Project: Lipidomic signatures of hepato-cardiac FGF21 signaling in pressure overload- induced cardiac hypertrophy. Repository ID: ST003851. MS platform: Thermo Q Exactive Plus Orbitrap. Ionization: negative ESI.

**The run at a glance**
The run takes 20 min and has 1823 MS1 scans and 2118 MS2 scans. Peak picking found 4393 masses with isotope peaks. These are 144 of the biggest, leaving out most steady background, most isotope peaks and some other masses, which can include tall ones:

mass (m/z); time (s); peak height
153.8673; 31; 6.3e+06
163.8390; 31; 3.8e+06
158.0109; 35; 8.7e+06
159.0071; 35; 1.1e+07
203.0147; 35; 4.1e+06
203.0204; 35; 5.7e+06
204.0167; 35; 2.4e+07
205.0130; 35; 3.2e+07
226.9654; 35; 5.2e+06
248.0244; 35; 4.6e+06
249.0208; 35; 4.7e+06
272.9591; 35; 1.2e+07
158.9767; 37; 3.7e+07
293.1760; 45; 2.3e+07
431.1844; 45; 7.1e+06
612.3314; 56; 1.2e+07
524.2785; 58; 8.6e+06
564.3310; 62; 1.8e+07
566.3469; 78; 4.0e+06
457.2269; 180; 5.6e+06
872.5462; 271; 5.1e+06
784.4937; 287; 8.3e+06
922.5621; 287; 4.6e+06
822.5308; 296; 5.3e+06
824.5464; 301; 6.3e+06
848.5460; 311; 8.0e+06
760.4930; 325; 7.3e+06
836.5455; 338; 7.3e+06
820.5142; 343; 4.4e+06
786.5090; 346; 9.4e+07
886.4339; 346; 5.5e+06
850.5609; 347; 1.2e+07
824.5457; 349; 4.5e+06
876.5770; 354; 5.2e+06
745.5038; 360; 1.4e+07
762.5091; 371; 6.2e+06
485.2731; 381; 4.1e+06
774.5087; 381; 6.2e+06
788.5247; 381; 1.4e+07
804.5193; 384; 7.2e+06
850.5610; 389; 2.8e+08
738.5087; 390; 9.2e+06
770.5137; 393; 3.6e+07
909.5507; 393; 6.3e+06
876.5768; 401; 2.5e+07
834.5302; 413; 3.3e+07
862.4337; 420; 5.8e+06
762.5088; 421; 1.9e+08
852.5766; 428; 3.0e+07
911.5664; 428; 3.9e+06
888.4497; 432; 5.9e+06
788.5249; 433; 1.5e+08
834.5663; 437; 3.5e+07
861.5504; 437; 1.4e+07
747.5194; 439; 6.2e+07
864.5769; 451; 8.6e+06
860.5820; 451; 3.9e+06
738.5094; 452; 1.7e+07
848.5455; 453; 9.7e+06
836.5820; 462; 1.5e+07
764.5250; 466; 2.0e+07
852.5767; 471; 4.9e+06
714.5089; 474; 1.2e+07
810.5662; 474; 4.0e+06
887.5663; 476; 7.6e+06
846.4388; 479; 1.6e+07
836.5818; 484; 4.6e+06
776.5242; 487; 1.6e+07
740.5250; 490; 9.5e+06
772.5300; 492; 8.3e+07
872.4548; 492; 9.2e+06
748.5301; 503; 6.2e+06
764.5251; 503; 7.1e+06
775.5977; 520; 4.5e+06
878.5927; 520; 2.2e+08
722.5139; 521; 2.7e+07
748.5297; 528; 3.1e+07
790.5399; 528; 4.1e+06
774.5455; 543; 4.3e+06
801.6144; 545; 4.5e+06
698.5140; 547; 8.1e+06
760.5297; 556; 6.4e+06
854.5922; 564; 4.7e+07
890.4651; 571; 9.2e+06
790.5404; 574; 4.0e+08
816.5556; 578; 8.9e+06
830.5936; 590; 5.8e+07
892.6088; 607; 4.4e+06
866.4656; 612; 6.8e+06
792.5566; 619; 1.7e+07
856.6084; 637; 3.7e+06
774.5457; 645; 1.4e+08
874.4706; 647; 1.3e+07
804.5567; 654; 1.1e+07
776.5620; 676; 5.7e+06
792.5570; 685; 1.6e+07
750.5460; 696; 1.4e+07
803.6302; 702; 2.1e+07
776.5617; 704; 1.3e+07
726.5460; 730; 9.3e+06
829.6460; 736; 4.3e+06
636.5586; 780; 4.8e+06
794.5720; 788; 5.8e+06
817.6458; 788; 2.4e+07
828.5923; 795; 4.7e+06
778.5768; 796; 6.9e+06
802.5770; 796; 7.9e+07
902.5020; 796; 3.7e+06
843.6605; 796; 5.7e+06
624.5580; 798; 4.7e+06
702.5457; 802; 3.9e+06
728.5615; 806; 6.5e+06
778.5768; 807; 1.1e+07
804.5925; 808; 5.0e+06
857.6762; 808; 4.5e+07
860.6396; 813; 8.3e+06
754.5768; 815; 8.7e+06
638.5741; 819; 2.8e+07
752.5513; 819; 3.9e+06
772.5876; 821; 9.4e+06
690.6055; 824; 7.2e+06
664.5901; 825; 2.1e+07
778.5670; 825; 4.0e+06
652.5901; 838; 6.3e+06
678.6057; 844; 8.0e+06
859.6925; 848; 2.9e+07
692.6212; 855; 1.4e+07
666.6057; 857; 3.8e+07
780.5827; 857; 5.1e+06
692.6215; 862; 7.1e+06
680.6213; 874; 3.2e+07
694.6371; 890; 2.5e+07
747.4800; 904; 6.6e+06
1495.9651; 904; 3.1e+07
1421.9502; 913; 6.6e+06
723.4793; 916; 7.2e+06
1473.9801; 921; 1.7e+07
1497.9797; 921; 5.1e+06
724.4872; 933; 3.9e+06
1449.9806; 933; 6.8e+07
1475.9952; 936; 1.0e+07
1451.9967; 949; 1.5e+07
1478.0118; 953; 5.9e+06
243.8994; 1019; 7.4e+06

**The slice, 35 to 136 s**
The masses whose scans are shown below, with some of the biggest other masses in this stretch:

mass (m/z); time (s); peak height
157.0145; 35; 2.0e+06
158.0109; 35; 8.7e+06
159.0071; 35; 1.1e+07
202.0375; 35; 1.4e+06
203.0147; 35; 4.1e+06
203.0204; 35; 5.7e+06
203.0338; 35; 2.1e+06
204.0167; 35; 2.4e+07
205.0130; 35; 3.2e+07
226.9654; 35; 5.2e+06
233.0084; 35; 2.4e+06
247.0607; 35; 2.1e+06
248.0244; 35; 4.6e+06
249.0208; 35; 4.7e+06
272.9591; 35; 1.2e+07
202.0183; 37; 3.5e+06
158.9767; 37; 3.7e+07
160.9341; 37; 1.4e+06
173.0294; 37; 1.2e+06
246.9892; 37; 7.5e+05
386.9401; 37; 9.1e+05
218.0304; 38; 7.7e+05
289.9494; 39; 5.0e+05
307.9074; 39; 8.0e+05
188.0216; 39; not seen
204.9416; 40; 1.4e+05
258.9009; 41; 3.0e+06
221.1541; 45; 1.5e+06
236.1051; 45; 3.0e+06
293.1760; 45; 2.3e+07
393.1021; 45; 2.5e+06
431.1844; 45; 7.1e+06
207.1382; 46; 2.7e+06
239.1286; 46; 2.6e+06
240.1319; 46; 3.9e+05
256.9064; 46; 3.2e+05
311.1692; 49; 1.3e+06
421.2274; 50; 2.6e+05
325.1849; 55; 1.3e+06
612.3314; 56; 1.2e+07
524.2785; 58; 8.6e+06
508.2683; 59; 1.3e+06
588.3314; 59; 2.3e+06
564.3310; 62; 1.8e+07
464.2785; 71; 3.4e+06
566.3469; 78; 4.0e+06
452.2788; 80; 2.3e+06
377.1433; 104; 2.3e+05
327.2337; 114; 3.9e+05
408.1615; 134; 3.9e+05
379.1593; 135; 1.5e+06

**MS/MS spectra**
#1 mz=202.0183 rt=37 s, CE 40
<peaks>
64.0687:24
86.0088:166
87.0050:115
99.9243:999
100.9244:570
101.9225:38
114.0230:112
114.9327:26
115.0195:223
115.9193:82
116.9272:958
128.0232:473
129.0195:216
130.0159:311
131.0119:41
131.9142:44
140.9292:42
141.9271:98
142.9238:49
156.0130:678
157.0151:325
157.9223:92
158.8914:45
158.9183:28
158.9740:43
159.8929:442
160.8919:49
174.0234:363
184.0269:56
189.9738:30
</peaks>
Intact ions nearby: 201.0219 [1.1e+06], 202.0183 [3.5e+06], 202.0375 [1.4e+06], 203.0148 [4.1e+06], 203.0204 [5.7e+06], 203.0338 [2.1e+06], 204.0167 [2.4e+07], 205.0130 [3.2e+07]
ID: Neutral losses: CO to 174.0234, CH2O2 to 156.0130.

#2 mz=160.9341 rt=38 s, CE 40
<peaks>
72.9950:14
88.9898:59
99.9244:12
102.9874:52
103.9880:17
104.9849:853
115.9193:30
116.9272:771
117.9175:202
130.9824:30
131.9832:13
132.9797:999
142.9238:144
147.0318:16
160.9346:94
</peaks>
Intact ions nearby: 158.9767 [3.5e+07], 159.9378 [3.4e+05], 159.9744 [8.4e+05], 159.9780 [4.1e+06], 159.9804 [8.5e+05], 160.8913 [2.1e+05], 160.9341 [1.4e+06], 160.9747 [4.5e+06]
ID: Reads as inorganic or metal-containing ion. (p = 0.80) The spectrum may be mixed.

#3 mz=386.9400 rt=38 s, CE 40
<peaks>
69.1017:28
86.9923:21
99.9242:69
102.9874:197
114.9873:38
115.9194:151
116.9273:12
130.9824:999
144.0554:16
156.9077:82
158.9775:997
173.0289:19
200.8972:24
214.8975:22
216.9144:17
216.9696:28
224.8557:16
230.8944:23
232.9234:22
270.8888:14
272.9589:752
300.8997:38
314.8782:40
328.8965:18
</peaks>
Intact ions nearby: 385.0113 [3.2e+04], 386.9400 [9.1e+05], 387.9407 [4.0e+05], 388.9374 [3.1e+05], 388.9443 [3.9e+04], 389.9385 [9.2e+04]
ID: Reads as inorganic or metal-containing ion. (p = 0.80)

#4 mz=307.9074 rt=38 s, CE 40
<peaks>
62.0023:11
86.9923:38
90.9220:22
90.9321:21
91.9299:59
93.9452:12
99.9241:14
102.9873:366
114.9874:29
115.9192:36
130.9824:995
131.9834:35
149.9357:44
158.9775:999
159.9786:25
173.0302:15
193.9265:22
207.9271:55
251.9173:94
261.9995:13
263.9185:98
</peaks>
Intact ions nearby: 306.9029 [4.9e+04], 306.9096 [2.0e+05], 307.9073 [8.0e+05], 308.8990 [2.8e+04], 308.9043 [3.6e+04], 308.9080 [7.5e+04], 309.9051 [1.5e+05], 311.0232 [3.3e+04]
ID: Reads as inorganic or metal-containing ion. (p = 0.80)

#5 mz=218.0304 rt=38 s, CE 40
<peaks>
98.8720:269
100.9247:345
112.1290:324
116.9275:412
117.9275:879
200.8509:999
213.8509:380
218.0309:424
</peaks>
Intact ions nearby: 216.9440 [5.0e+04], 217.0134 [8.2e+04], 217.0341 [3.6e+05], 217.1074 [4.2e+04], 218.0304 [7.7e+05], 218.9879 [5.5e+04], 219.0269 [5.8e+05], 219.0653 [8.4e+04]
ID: Reads as inorganic or metal-containing ion. (p = 0.80)

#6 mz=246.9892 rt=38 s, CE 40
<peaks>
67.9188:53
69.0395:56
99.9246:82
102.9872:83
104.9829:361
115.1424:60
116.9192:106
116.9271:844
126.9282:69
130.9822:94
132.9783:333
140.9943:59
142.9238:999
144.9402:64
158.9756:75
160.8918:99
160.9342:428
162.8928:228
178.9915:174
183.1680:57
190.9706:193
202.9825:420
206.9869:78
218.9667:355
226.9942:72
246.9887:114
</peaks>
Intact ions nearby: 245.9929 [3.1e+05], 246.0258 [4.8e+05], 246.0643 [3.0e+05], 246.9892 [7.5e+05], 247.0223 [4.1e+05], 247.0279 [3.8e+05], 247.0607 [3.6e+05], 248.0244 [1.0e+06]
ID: Reads as inorganic or metal-containing ion. (p = 0.80) The spectrum may be mixed.

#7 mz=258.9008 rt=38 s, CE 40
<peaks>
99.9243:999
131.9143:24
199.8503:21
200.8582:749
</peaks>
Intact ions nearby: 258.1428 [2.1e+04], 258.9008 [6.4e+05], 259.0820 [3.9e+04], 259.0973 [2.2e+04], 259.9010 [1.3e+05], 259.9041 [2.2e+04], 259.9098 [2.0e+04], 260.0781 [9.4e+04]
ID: Reads as inorganic or metal-containing ion. (p = 0.80)

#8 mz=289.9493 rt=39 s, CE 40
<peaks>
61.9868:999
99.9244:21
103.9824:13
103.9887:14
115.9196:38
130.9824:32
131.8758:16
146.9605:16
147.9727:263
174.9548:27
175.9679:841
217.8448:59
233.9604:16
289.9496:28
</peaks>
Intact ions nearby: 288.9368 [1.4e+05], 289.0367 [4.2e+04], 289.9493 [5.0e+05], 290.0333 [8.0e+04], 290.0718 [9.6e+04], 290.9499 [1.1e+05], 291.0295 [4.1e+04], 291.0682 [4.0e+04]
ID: Reads as inorganic or metal-containing ion. (p = 0.80)

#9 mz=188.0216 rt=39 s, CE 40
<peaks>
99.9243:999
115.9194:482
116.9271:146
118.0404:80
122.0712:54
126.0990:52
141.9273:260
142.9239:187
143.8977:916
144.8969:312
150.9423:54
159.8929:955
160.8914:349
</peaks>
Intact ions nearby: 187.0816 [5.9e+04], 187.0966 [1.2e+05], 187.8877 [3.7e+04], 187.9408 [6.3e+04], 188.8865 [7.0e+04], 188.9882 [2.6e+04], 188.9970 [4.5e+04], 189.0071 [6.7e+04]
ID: Reads as inorganic or metal-containing ion. (p = 0.80)

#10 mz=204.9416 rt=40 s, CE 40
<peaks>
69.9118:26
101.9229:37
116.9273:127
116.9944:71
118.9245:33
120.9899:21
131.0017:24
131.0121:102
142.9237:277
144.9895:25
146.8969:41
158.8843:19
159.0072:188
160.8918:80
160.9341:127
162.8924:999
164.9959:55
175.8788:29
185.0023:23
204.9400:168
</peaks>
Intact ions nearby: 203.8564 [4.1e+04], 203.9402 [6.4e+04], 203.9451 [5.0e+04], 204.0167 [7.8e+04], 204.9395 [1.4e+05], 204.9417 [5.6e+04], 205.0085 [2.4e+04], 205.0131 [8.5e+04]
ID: Reads as inorganic or metal-containing ion. (p = 0.80) The spectrum may be mixed.

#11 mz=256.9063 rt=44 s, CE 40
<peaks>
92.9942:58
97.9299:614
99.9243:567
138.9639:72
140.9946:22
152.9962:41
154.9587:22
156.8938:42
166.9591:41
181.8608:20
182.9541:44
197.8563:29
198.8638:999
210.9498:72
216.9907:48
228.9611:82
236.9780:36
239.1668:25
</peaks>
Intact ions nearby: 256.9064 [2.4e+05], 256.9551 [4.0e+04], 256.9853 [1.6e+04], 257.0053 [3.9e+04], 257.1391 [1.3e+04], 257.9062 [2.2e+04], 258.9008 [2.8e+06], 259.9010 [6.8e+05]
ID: Reads as inorganic or metal-containing ion. (p = 0.80)

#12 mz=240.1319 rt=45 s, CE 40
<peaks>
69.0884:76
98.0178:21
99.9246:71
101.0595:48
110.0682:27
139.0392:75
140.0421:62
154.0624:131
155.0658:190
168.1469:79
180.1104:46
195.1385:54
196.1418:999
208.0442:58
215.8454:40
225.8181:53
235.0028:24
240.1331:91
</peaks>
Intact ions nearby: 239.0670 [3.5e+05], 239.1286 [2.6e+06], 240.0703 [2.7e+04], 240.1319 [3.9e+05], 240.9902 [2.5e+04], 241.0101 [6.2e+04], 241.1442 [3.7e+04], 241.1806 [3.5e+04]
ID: Neutral losses: CO2 to 196.1418. Ion formula probably C13H19O4-. What was isolated is the M+1 isotope of that ion.

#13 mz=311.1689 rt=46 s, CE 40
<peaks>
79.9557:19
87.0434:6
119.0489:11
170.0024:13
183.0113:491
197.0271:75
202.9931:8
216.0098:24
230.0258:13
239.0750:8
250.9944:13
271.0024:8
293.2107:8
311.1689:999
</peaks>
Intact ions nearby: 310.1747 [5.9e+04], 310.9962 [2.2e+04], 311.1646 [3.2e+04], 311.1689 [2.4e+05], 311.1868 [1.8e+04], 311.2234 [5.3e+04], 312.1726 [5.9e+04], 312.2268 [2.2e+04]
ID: Ion formula probably C17H27O3S-. The call may need more than this one scan. (p = 0.82).
Candidates for C17H28O3S [M-H]-, with the chance of each: 13% 4-undecan-2-ylbenzenesulfonic acid, CCCCCCCCCC(C)c1ccc(S(=O)(=O)O)cc1; 3% 4-undecan-3-ylbenzenesulfonic acid, CCCCCCCCC(CC)c1ccc(S(=O)(=O)O)cc1; 3% C11-LAS, CCCCCCC(CCCC)c1ccc(S(=O)(=O)O)cc1; 81% something else

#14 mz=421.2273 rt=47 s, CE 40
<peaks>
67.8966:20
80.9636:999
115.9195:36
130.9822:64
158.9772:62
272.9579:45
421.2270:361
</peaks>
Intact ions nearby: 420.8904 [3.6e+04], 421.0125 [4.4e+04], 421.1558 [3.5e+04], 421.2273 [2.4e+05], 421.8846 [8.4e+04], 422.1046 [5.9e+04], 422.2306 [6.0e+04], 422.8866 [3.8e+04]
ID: Ion formula probably C20H37O7S-. This scan alone may not settle the call. Some main peaks are unassigned, so the spectrum may be mixed.

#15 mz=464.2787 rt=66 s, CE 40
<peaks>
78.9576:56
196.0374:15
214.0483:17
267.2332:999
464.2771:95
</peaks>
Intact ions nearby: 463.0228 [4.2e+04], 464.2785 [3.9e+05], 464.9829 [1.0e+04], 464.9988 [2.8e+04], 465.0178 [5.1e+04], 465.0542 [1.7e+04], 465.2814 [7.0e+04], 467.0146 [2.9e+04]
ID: Probably LPE 17:1, C22H44NO7P, as [M-H]-. (p = 0.75)

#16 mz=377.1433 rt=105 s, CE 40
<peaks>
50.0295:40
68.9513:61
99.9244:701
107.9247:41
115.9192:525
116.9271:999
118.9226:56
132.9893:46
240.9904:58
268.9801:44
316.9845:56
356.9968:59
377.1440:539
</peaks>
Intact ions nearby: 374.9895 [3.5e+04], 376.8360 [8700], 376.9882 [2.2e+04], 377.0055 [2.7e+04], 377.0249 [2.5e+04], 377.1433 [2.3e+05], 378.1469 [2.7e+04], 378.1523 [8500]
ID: Reads as iron adduct ion (FeC16H32NO3Cl-). (p = 0.59)

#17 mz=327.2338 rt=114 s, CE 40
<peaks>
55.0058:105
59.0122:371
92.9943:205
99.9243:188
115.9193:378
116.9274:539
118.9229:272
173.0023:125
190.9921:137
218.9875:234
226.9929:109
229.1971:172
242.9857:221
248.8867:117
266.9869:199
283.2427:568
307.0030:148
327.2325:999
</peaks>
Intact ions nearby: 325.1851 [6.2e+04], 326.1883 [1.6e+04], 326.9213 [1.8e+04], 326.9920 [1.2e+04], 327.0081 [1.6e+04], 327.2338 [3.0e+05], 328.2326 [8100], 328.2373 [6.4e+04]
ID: Neutral losses: CO2 to 283.2427. Probably FA 22:6, C22H32O2, as [M-H]-. Some main peaks are unassigned, so the spectrum may be mixed.

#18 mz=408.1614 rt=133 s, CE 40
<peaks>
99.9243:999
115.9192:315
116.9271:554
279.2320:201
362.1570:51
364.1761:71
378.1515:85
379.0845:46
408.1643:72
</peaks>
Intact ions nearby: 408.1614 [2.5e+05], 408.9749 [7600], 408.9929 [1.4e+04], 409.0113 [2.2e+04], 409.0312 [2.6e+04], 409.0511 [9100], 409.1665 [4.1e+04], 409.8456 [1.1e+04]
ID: Reads as iron adduct ion (FeC17H35NO4Cl-). (p = 0.56)

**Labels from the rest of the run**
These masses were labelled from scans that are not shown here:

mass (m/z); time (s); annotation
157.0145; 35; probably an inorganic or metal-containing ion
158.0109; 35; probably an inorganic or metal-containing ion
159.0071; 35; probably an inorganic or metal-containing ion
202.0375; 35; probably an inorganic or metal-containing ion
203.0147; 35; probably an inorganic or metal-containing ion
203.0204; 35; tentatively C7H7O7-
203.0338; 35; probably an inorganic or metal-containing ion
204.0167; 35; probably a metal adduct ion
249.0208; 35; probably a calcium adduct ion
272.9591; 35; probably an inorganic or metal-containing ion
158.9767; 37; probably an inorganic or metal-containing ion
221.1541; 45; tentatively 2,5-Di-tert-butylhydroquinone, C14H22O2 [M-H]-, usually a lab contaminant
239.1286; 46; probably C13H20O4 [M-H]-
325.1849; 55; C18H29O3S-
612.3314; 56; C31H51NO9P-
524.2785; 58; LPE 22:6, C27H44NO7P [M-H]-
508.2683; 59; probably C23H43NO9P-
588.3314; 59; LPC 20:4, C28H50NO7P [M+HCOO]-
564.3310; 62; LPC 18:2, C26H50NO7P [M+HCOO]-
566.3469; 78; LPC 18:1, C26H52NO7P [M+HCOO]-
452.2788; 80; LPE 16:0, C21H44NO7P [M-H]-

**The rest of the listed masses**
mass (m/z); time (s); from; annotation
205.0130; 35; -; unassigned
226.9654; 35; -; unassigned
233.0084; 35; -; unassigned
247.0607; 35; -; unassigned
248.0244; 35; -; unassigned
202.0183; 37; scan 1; unassigned
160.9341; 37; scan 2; probably an inorganic or metal-containing ion
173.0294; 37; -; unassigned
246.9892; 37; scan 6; probably an inorganic or metal-containing ion
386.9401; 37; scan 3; probably an inorganic or metal-containing ion
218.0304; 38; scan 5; probably an inorganic or metal-containing ion
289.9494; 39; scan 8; probably an inorganic or metal-containing ion
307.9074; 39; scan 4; probably an inorganic or metal-containing ion
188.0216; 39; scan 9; probably an inorganic or metal-containing ion (not in the survey scan, so doubtful)
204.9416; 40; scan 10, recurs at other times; probably an inorganic or metal-containing ion (perhaps background, or a peak's tail)
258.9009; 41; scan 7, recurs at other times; probably an inorganic or metal-containing ion (perhaps background, or a peak's tail)
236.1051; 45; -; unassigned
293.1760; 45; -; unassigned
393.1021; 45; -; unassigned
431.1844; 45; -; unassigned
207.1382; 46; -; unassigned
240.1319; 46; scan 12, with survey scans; probably an isotope peak of 239.1286
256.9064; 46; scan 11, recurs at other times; probably an inorganic or metal-containing ion (perhaps background, or a peak's tail)
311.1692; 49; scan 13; tentatively C17H27O3S-
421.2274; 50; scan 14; tentatively C20H37O7S- (the spectrum may be mixed)
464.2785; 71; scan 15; likely LPE 17:1, C22H44NO7P [M-H]-, often an added standard
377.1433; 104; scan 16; probably an iron adduct ion
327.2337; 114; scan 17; likely FA 22:6, C22H32O2 [M-H]- (the spectrum may be mixed)
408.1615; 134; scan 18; probably an iron adduct ion
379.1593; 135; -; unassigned